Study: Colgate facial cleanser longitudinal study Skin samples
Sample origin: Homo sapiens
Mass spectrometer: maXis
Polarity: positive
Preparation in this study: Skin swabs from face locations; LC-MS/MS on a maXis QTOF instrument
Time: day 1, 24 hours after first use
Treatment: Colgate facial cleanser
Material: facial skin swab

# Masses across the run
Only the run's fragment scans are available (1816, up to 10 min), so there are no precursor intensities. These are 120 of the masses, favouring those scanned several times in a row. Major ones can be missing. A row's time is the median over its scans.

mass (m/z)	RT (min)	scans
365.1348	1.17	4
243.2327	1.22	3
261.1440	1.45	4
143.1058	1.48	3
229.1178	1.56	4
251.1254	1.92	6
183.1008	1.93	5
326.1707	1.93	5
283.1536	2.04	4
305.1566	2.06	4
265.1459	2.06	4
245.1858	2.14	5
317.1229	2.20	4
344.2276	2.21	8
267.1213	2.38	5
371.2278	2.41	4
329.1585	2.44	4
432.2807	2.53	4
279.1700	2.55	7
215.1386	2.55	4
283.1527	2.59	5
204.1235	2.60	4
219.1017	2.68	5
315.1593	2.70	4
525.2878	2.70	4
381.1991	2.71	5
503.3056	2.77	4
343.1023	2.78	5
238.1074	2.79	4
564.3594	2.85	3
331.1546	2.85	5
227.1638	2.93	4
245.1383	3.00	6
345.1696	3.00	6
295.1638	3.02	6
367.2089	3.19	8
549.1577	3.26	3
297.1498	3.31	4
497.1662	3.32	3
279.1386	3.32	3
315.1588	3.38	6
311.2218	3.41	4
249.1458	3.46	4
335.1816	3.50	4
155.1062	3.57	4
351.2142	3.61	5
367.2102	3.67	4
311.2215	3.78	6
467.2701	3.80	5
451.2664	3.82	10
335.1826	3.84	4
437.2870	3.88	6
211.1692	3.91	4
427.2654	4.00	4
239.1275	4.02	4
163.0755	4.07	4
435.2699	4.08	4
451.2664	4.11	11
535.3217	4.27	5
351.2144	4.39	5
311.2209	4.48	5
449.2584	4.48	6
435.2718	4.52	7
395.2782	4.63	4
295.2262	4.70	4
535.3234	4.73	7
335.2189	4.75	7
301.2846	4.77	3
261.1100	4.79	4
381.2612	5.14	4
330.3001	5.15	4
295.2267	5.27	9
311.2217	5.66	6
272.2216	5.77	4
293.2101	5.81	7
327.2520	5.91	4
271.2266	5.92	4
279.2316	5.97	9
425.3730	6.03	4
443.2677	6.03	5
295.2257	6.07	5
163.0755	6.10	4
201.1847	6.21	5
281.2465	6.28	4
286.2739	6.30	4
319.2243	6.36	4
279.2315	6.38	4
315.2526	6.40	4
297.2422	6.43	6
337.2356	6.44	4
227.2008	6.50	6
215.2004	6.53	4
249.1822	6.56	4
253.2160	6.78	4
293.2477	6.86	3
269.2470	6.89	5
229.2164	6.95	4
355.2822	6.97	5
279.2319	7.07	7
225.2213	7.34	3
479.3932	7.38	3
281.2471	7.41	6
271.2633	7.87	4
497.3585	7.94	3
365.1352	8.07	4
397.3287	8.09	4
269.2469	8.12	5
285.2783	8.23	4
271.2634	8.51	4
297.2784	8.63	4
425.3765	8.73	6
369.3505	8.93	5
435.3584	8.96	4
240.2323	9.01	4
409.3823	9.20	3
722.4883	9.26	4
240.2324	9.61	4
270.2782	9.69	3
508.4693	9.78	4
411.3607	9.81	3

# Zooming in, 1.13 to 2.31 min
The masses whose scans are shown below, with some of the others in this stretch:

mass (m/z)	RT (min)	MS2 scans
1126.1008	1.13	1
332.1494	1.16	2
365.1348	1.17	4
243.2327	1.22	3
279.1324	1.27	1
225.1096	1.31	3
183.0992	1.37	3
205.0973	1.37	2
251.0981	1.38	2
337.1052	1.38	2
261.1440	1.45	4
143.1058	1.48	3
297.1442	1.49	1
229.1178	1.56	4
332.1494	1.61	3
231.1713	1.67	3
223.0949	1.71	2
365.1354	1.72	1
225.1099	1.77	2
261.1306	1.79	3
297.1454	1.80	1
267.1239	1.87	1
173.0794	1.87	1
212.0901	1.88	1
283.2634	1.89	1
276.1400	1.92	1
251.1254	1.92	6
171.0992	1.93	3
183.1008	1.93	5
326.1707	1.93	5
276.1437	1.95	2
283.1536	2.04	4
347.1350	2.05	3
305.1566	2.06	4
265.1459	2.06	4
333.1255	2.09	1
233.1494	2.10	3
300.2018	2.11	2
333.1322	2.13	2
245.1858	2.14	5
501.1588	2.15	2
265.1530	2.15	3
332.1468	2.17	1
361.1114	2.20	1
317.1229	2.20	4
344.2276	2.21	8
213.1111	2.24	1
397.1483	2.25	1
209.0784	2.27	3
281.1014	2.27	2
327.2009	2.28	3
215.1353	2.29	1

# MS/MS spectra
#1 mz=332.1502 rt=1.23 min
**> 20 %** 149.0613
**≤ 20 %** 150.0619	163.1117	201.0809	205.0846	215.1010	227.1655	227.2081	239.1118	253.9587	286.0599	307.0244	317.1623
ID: Best ion formula, uncertain: C18H22NO5+. This scan alone may not settle the call. Some main peaks are unassigned, so the spectrum may be mixed.

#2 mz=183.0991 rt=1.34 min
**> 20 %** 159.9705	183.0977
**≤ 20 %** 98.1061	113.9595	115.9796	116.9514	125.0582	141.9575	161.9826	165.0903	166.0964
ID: Likely inorganic or metal-containing ion. This scan alone may not settle the call. (p = 0.73)

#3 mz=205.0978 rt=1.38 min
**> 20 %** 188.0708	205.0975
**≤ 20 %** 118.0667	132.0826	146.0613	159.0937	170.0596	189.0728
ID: Likely Tryptophan, NC(Cc1c[nH]c2ccccc12)C(=O)O (C11H12N2O2, [M+H]+). (p = 0.78). Class: Indoles and derivatives.
Peak assignments: 188.0708 C11H10NO2+ (loss of NH3) | 205.0975 C11H13N2O2+ precursor
Candidates for C11H12N2O2 [M+H]+, with the chance of each: Tryptophan, NC(Cc1c[nH]c2ccccc12)C(=O)O, p=78% | not listed, p=22%

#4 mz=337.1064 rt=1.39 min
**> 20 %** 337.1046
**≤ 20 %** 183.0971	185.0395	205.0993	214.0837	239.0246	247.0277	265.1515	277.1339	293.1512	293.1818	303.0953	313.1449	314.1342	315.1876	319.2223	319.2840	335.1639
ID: Best ion formula, uncertain: C18H18NaO5+. Another ion of the same compound would help confirm this.

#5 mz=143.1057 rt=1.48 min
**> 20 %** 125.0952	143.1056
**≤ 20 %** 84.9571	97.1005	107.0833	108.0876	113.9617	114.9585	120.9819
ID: Ion C8H15O2+, likely [M+H]+ of C8H14O2; structure open. This scan alone may not settle the call. (p = 0.78).
Peak assignments: 97.1005 C7H13+ (loss of CH2O2) | 125.0952 C8H13O+ (loss of H2O) | 143.1056 C8H15O2+ precursor
Candidates for C8H14O2 [M+H]+, with the chance of each: CCCC1CCCC(=O)O1, p=13% | Octane-2,3-dione, CCCCCC(=O)C(C)=O, p=3% | gamma-Octanolactone, CCCCC1CCC(=O)O1, p=3% | not listed, p=81%

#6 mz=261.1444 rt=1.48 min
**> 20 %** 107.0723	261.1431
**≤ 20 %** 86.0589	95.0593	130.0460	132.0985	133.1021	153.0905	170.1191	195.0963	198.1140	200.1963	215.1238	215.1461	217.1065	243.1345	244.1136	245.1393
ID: Ion C11H21N2O5+, likely [M+H]+ of C11H20N2O5; structure open. (p = 0.86). Class: Carboxylic acids and derivatives. This scan alone may not settle the call.
Peak assignments: 86.0589 C4H8NO+ | 95.0593 C5H7N2+ | 133.1021 C10H13+ | 153.0905 C9H13O2+ | 195.0963 C6H15N2O5+ (loss of C5H6) | 217.1065 C10H17O5+ (loss of CH4N2) | 243.1345 C11H19N2O4+ (loss of H2O) | 261.1431 C11H21N2O5+ precursor
Candidates for C11H20N2O5 [M+H]+, with the chance of each: gamma-Glu-Ile, CCC(C)C(NC(=O)CCC(N)C(=O)O)C(=O)O, p=29% | 2-[[(4S)-4-amino-4-carboxybutanoyl]amino]hexanoic acid, CCCCC(NC(=O)CCC(N)C(=O)O)C(=O)O, p=19% | gamma-Glutamylleucine, CC(C)CC(NC(=O)CCC(N)C(=O)O)C(=O)O, p=12% | not listed, p=40%

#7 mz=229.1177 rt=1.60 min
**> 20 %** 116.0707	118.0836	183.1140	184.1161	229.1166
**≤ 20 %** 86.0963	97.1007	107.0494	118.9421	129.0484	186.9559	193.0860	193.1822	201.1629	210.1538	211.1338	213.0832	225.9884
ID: Best ion formula, uncertain: C10H17N2O4+.

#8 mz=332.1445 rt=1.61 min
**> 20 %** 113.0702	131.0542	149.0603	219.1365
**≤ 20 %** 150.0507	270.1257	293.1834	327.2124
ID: Best ion formula, uncertain: C19H20F2NO2+. (p = 0.68).
Peak assignments: 149.0603 C9H9O2+ | 219.1365 C14H19O2+
Candidates for C19H19F2NO2 [M+H]+, with the chance of each: Fc1ccc(F)c(C2CCCN2Cc2ccc3c(c2)OCCO3)c1, p=14% | Fc1ccc(CN(Cc2ccc3c(c2)OCCO3)C2CC2)c(F)c1, p=6% | not listed, p=80%

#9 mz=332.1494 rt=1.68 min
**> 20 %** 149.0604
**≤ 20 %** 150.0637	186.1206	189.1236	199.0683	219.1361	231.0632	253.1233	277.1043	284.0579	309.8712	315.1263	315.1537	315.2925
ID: Best ion formula, uncertain: C18H22NO5+. (p = 0.82).
Peak assignments: 149.0604 C9H9O2+ | 219.1361 C14H19O2+ | 231.0632 C13H11O4+ | 253.1233 C17H17O2+ (loss of CH5NO3) | 277.1043 C15H17O5+ (loss of C3H5N)

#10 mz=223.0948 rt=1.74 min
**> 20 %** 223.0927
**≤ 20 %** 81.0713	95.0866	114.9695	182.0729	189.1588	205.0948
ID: Best ion formula, uncertain: C10H16NaO4+. This scan alone may not settle the call.

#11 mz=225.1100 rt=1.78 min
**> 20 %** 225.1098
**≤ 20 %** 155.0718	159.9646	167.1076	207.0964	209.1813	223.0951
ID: Best ion formula, uncertain: C10H18NaO4+. This scan alone may not settle the call.

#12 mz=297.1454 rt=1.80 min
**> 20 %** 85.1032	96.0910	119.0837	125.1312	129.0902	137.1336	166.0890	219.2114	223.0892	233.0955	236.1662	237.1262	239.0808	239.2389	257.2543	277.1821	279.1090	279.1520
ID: Small ions: 137.1336 C10H17+, 125.1312 C9H17+.

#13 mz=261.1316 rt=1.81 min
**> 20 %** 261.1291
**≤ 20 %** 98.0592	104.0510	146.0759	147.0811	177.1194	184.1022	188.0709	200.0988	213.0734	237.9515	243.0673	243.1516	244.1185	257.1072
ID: Best ion formula, uncertain: C10H22NaO6+. Another ion of the same compound would help confirm this.

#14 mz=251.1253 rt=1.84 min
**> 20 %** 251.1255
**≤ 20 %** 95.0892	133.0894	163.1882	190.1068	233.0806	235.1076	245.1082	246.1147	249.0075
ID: Best ion formula, uncertain: C12H20NaO4+. This scan alone may not settle the call.

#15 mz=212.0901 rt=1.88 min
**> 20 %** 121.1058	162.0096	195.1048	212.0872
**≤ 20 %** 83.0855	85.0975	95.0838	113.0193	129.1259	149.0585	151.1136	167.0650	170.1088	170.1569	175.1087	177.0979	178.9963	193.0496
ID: Best ion formula, uncertain: C8H15NNaO4+. This scan alone may not settle the call. Some main peaks are unassigned, so the spectrum may be mixed.

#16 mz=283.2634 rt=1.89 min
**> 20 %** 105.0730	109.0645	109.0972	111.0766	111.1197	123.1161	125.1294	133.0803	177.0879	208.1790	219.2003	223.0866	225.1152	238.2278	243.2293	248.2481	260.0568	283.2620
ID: Best ion formula, uncertain: C18H35O2+.

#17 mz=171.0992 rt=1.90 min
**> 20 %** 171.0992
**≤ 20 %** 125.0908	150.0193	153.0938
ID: Best ion formula, uncertain: C7H16NaO3+. This scan alone may not settle the call.

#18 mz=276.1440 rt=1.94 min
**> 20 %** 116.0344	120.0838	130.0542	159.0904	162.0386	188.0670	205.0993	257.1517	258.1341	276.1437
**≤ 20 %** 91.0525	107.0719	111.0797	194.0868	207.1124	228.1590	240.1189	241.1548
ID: Neutral losses: H2O to 258.1341. Small ions: 116.0344 C4H6NO3+.

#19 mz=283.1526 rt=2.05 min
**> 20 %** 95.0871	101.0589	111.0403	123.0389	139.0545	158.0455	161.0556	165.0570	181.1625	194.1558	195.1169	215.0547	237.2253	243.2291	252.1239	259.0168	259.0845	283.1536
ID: Best ion formula, uncertain: C15H23O5+. This scan alone may not settle the call. Some main peaks are unassigned, so the spectrum may be mixed.

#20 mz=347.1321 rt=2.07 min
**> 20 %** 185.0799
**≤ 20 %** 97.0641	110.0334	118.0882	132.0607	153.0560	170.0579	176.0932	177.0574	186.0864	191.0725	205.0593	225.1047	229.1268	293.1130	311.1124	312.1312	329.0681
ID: Best ion formula, uncertain: C15H23O9+. (p = 0.60).
Peak assignments: 97.0641 C6H9O+ | 185.0799 C9H13O4+ | 311.1124 C15H19O7+ (loss of 2 H2O)

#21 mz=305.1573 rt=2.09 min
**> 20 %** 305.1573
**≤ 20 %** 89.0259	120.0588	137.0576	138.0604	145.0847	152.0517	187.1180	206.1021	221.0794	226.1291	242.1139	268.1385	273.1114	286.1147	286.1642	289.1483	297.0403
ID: The ion is C12H26NaO7+. Another ion of the same compound would help confirm this.

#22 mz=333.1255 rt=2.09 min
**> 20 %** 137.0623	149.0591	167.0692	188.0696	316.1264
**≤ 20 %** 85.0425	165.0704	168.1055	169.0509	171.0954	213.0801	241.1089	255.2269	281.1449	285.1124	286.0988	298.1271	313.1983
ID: Best ion formula, uncertain: C17H21N2O3S+. (p = 0.54).
Peak assignments: 137.0623 C5H13O2S+ | 149.0591 C9H9O2+ | 165.0704 C13H9+ | 167.0692 C9H11O3+ | 171.0954 C8H15N2S+ | 188.0696 C11H10NO2+

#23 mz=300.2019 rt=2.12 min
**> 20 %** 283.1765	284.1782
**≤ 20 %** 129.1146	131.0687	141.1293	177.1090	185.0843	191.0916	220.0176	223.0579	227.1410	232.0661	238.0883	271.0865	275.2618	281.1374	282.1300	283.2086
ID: Best ion formula, uncertain: C12H30NO7+. Another ion of the same compound would help confirm this. (p = 0.67).
Peak assignments: 131.0687 C6H11O3+ | 283.1765 C12H27O7+ (loss of NH3)

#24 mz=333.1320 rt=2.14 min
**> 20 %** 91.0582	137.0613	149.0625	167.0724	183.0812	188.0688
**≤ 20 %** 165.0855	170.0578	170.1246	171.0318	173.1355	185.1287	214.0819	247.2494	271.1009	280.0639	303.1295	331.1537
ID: Best ion formula, uncertain: C18H21O6+. This scan alone may not settle the call. Some main peaks are unassigned, so the spectrum may be mixed.

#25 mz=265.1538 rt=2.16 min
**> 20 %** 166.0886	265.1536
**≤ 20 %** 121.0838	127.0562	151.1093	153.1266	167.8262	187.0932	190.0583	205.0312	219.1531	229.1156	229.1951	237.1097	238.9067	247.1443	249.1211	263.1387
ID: Best ion formula, uncertain: C14H21N2O3+. This scan alone may not settle the call.

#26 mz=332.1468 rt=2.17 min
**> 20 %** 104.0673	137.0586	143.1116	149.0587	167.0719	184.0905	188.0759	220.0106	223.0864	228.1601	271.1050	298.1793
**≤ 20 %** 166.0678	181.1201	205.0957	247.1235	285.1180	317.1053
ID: Best ion formula, uncertain: C18H22NO5+. This scan alone may not settle the call. Some main peaks are unassigned, so the spectrum may be mixed.

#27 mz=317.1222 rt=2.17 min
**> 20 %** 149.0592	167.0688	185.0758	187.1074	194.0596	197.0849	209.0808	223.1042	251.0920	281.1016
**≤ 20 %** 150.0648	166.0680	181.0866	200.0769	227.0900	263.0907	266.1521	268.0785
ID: Best ion formula, uncertain: C14H21O8+.

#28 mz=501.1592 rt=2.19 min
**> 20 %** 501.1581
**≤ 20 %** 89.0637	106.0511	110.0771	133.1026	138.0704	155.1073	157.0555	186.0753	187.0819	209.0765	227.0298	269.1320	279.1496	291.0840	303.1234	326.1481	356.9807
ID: Best ion formula, uncertain: C20H30NaO13+. This scan alone may not settle the call.

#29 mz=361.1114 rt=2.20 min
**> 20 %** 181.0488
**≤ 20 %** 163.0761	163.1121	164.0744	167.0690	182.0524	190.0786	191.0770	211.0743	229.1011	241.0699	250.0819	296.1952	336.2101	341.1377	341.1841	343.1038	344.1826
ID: Best ion formula, uncertain: C15H21O10+. (p = 0.58).
Peak assignments: 163.0761 C10H11O2+ | 163.1121 C11H15O+ | 167.0690 C9H11O3+ | 181.0488 C9H9O4+ | 211.0743 C14H11O2+ | 241.0699 C11H13O6+ | 343.1038 C15H19O9+ (loss of H2O)

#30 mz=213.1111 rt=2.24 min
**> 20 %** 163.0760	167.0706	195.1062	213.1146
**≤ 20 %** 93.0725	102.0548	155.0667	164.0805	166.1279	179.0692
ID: Neutral losses: C2H6O to 167.0706.

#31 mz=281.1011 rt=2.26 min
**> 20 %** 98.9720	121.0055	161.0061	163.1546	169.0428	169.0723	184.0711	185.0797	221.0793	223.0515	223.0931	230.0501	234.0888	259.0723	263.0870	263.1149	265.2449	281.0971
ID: Neutral losses: C2H4O2 to 221.0793.

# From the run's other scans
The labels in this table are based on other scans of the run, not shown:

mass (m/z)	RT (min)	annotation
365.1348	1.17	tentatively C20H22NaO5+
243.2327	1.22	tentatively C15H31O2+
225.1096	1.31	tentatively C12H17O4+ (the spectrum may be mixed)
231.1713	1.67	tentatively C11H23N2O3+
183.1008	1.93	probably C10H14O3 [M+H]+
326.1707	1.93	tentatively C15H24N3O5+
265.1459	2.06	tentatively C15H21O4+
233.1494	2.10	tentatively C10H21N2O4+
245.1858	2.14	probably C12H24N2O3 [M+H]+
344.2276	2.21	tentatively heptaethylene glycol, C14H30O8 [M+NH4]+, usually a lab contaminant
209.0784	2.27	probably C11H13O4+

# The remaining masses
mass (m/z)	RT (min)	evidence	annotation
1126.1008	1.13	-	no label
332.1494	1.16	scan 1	tentatively C18H22NO5+ (the spectrum may be mixed)
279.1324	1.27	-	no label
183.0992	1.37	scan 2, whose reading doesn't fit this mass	no label
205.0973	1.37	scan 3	likely Tryptophan, C11H12N2O2 [M+H]+
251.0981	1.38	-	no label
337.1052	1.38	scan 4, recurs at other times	tentatively C18H18NaO5+ (perhaps background, or a peak's tail)
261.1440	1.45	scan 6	probably C11H20N2O5 [M+H]+
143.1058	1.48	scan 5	probably C8H14O2 [M+H]+
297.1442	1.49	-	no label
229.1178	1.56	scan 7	tentatively C10H17N2O4+
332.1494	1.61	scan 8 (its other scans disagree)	tentatively C19H20F2NO2+
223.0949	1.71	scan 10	tentatively C10H16NaO4+
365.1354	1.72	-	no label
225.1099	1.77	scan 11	tentatively C10H18NaO4+
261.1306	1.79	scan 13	tentatively C10H22NaO6+
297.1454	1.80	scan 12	no label
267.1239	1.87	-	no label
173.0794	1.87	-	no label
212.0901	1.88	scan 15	tentatively C8H15NNaO4+ (the spectrum may be mixed)
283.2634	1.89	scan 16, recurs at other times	tentatively C18H35O2+ (perhaps background, or a peak's tail)
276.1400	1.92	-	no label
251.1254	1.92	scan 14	tentatively C12H20NaO4+
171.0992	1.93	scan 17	tentatively C7H16NaO3+
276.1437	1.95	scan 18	no label
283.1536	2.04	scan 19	tentatively C15H23O5+ (the spectrum may be mixed)
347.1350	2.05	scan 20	tentatively C15H23O9+
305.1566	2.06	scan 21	probably C12H26NaO7+
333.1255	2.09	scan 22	tentatively C17H21N2O3S+
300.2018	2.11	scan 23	tentatively C12H30NO7+
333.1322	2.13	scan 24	tentatively C18H21O6+ (the spectrum may be mixed)
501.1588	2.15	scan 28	tentatively C20H30NaO13+
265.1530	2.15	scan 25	tentatively C14H21N2O3+
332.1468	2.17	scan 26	tentatively C18H22NO5+ (the spectrum may be mixed)
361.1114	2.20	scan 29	tentatively C15H21O10+
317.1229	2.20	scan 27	tentatively C14H21O8+
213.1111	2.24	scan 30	no label
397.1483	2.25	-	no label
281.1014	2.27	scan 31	no label
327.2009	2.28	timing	probably [M+H]+ of the molecule that gives 344.2276 (tentatively heptaethylene glycol), usually a lab contaminant
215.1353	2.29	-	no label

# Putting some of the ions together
- At 2.21 min, 2 masses probably come from one molecule, tentatively heptaethylene glycol (C14H30O8), usually a lab contaminant: 344.2276 [M+NH4]+ and 327.2009 [M+H]+.